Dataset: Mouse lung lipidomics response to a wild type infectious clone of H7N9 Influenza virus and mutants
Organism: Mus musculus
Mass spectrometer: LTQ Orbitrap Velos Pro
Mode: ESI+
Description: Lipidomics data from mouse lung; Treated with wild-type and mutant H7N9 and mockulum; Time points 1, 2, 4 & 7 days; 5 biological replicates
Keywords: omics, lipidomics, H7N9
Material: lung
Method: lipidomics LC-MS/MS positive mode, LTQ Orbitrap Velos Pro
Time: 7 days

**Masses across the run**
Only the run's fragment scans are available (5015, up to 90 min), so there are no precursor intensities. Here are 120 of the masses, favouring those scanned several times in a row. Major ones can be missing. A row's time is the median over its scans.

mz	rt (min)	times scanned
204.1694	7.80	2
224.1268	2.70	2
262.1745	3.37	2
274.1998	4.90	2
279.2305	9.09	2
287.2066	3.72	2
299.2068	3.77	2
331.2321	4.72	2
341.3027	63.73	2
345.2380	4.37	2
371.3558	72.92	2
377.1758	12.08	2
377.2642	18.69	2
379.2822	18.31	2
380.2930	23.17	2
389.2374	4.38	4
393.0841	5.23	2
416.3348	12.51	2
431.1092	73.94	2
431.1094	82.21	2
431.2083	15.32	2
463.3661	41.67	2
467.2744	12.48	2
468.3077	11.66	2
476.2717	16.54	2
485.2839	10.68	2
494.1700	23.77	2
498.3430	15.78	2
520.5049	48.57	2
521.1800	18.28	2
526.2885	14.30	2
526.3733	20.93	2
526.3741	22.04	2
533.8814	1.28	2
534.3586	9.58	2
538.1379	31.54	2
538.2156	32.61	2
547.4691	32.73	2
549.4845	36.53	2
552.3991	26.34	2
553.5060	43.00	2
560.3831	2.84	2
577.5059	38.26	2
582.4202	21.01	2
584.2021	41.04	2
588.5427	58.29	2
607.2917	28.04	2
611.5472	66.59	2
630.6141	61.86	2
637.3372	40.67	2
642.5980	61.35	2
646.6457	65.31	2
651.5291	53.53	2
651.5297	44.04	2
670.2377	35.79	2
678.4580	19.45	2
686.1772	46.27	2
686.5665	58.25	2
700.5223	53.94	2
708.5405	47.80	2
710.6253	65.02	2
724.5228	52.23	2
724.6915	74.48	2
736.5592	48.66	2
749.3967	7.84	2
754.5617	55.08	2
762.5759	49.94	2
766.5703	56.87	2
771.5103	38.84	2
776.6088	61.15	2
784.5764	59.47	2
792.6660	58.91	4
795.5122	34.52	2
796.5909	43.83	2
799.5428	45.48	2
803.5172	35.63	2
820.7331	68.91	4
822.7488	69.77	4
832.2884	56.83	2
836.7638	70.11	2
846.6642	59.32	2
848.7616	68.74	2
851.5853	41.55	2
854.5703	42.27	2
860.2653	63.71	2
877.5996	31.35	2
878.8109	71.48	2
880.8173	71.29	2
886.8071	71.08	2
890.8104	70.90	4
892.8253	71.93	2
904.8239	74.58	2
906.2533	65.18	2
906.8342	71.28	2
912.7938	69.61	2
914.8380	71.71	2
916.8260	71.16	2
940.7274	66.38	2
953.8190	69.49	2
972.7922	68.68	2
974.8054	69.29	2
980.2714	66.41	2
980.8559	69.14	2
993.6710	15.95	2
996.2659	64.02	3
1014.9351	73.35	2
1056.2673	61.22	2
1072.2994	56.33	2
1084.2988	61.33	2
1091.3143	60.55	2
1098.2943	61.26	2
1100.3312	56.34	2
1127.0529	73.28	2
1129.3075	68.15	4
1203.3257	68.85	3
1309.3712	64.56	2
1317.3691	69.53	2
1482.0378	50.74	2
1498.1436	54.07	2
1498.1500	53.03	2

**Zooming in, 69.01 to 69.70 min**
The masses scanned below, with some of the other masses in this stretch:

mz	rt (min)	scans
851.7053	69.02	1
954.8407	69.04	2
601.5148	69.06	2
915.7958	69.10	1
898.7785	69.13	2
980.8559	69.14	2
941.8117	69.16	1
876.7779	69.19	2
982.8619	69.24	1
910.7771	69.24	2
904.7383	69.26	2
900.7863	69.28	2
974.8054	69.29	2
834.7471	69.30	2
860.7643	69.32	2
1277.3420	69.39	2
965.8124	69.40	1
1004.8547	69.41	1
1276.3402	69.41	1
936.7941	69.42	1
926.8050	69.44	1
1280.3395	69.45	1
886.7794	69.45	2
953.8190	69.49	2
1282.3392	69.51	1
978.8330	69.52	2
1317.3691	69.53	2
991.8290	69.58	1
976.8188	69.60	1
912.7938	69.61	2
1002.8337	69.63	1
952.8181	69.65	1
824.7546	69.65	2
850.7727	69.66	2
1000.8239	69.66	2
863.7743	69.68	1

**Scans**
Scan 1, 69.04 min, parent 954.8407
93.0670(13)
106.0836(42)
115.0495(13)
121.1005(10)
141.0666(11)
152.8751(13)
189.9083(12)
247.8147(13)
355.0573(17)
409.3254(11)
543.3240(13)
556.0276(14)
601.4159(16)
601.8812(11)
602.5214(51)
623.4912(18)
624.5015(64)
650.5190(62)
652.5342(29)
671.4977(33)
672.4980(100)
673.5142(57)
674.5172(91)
Ion formula probably C61H112NO6+.

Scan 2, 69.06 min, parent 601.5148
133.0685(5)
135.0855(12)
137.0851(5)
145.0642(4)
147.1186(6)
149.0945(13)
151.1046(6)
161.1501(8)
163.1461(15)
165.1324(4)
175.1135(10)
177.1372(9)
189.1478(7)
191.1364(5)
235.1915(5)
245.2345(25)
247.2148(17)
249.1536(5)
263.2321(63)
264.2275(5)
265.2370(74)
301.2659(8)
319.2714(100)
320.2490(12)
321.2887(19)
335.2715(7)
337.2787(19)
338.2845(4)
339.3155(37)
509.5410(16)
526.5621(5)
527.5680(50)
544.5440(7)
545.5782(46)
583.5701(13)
Ion formula probably C39H69O4+. This scan alone may not settle the call. Much of the strong signal is not assigned to this ion.

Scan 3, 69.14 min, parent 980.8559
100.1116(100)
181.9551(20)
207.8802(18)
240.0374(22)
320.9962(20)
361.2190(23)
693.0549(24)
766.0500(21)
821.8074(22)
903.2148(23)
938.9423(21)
Ion formula probably C63H114NO6+.

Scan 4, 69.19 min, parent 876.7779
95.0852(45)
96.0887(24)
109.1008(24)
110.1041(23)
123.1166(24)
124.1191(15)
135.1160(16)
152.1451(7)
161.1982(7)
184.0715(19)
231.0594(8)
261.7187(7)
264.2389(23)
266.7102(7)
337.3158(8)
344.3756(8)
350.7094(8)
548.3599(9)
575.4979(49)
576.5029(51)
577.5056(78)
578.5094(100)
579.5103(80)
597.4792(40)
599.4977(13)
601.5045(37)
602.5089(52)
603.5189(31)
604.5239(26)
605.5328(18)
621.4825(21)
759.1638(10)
Fragments with one fitting formula: 135.1160 C10H15+, 123.1166 C9H15+, 109.1008 C8H13+, 95.0852 C7H11+.

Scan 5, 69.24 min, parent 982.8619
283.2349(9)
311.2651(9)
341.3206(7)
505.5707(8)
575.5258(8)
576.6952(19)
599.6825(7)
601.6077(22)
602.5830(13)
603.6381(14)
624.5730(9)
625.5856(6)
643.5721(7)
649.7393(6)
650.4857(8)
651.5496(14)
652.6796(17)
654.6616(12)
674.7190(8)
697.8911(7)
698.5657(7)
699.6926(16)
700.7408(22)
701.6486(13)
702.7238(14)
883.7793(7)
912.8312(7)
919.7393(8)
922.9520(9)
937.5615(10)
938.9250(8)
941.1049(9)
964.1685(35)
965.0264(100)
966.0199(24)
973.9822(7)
Ion formula probably C63H114NO6+. What was isolated is the M+2 isotope of that ion.

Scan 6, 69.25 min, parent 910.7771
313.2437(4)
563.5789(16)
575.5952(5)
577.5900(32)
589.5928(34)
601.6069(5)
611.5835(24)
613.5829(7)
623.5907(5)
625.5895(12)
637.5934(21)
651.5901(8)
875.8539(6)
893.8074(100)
Ion formula C58H104NO6+; adduct and structure open. This scan alone may not settle the call.

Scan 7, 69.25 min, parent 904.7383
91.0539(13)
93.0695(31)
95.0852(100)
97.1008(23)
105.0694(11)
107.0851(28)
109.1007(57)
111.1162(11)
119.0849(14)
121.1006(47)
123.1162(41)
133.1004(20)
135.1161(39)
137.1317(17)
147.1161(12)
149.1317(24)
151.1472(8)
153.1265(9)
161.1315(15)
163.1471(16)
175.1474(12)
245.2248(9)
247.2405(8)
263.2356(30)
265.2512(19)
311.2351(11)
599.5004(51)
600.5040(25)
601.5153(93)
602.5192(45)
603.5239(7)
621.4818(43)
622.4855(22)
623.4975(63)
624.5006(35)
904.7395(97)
Fragments with one fitting formula: 163.1471 C12H19+, 161.1315 C12H17+, 153.1265 C10H17O+, 151.1472 C11H19+, 149.1317 C11H17+, 147.1161 C11H15+, 137.1317 C10H17+, 135.1161 C10H15+, 133.1004 C10H13+, 123.1162 C9H15+, 121.1006 C9H13+, 119.0849 C9H11+, 111.1162 C8H15+, 109.1007 C8H13+, 107.0851 C8H11+, 105.0694 C8H9+, 97.1008 C7H13+, 95.0852 C7H11+, 93.0695 C7H9+, 91.0539 C7H7+.

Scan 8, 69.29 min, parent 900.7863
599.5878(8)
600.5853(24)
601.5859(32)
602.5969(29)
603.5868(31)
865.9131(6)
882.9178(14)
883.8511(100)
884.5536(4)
Ion formula C57H104NO6+; adduct and structure open. What was isolated is the M+2 isotope of that ion.

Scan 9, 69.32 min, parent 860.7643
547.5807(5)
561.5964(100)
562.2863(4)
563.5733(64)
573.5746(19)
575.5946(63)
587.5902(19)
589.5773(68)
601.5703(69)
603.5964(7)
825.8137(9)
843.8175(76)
Ion formula probably C54H102NO6+. (p = 0.84).
Peak assignments: 563.5733: C38H75O2+; 561.5964: C39H77O+; 547.5807: C38H75O+

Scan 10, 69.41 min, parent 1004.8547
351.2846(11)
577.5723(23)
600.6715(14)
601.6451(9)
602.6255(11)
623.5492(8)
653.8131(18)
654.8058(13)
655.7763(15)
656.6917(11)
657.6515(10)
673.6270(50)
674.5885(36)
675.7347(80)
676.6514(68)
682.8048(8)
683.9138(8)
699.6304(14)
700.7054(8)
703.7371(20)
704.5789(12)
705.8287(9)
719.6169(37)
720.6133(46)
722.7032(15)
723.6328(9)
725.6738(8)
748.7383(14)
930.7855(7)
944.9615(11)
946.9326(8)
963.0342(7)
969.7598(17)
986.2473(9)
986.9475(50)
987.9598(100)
Ion formula probably C65H114NO6+.

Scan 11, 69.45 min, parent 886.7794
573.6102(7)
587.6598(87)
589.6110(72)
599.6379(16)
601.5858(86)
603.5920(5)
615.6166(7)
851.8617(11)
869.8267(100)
Ion formula probably C56H104NO6+. Much of the strong signal is not assigned to this ion.

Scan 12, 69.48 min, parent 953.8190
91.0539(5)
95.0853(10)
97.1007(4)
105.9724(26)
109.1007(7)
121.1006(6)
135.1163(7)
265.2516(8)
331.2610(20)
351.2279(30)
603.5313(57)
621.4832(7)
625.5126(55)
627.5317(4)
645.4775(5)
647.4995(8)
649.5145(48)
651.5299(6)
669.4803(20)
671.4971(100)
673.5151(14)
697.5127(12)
Fragments with one fitting formula: 135.1163 C10H15+, 121.1006 C9H13+, 109.1007 C8H13+, 95.0853 C7H11+, 91.0539 C7H7+.

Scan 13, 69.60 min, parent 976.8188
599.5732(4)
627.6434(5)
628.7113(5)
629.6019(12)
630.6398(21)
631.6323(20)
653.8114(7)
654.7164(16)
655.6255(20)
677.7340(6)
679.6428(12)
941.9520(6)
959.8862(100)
Ion formula probably C63H108NO6+. What was isolated is the M+2 isotope of that ion.

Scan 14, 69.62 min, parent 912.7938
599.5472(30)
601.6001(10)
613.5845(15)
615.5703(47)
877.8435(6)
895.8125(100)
Ion formula C58H106NO6+; adduct and structure open. This scan alone may not settle the call. Much of the strong signal is not assigned to this ion.

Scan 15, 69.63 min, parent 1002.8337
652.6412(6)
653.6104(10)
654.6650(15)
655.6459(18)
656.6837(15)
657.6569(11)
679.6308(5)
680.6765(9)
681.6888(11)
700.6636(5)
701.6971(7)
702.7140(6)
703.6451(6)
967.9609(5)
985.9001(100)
Ion formula probably C65H110NO6+. What was isolated is the M+2 isotope of that ion.

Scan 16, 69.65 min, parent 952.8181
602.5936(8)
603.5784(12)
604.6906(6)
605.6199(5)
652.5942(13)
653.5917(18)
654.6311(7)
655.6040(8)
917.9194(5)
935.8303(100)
Ion formula probably C61H108NO6+. What was isolated is the M+2 isotope of that ion.

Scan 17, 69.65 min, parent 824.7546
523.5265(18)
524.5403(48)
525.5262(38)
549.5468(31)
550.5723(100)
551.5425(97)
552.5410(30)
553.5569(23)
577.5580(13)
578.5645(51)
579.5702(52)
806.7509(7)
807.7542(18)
Ion formula probably C51H100NO6+. What was isolated is the M+2 isotope of that ion.

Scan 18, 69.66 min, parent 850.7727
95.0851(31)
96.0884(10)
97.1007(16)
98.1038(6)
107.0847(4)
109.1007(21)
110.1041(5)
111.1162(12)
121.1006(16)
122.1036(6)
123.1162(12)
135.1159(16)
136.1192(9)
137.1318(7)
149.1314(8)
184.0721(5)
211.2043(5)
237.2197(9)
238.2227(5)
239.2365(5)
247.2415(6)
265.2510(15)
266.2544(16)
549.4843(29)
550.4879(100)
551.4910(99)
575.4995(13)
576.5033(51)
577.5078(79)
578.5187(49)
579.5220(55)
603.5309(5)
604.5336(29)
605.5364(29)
Ion formula probably C53H102NO6+. What was isolated is the M+2 isotope of that ion.

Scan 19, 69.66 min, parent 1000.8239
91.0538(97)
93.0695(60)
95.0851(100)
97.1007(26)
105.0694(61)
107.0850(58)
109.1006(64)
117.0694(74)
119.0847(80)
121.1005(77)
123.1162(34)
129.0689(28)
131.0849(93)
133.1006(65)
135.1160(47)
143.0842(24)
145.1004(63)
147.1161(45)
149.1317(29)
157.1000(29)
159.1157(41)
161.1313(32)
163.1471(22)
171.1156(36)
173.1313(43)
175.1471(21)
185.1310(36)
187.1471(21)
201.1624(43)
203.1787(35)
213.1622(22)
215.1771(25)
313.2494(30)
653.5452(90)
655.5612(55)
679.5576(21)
[M+NH4]+ of TG 62:10, C65H106O6 (rule-based lipid annotation).
Peak assignments: 655.5612: C43H75O4+; 653.5452: C43H73O4+; 213.1622: C16H21+; 203.1787: C15H23+; 201.1624: C15H21+; 187.1471: C14H19+; 185.1310: C14H17+; 175.1471: C13H19+; 173.1313: C13H17+; 171.1156: C13H15+; 163.1471: C12H19+; 161.1313: C12H17+; 159.1157: C12H15+; 157.1000: C12H13+; 149.1317: C11H17+; 147.1161: C11H15+; 145.1004: C11H13+; 143.0842: C11H11+; 135.1160: C10H15+; 133.1006: C10H13+; 131.0849: C10H11+; 129.0689: C10H9+; 123.1162: C9H15+; 121.1005: C9H13+; 119.0847: C9H11+; 117.0694: C9H9+; 109.1006: C8H13+; 107.0850: C8H11+; 105.0694: C8H9+; 97.1007: C7H13+; 95.0851: C7H11+; 93.0695: C7H9+; 91.0538: C7H7+

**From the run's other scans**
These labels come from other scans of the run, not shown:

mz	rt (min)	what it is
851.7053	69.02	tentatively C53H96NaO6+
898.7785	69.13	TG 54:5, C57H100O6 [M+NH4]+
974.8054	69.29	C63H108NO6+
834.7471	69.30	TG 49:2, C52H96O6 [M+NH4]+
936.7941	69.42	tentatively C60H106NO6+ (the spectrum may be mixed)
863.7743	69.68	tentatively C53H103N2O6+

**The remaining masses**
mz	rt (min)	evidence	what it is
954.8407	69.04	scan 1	tentatively C61H112NO6+
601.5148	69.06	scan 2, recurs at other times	tentatively C39H69O4+ (the spectrum may be mixed) (perhaps background, or a peak's tail)
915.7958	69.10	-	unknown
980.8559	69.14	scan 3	tentatively C63H114NO6+
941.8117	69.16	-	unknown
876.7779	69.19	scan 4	unknown
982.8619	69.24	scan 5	perhaps an isotope peak of C63H114NO6+
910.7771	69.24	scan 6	probably C58H104NO6+
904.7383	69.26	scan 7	unknown
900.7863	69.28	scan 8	perhaps an isotope peak of C57H104NO6+
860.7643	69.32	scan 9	tentatively C54H102NO6+
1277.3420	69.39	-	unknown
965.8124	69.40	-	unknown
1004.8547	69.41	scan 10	tentatively C65H114NO6+
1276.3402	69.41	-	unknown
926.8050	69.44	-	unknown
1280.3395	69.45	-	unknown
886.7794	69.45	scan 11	tentatively C56H104NO6+ (the spectrum may be mixed)
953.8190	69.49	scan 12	unknown
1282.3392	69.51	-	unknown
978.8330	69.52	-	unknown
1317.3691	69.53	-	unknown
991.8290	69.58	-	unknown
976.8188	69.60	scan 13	perhaps an isotope peak of C63H108NO6+
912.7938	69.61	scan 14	probably C58H106NO6+ (the spectrum may be mixed)
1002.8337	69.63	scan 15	perhaps an isotope peak of C65H110NO6+
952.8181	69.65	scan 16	perhaps an isotope peak of C61H108NO6+
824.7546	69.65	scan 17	perhaps an isotope peak of C51H100NO6+
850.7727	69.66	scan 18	perhaps an isotope peak of C53H102NO6+
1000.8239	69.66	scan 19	TG 62:10, C65H106O6 [M+NH4]+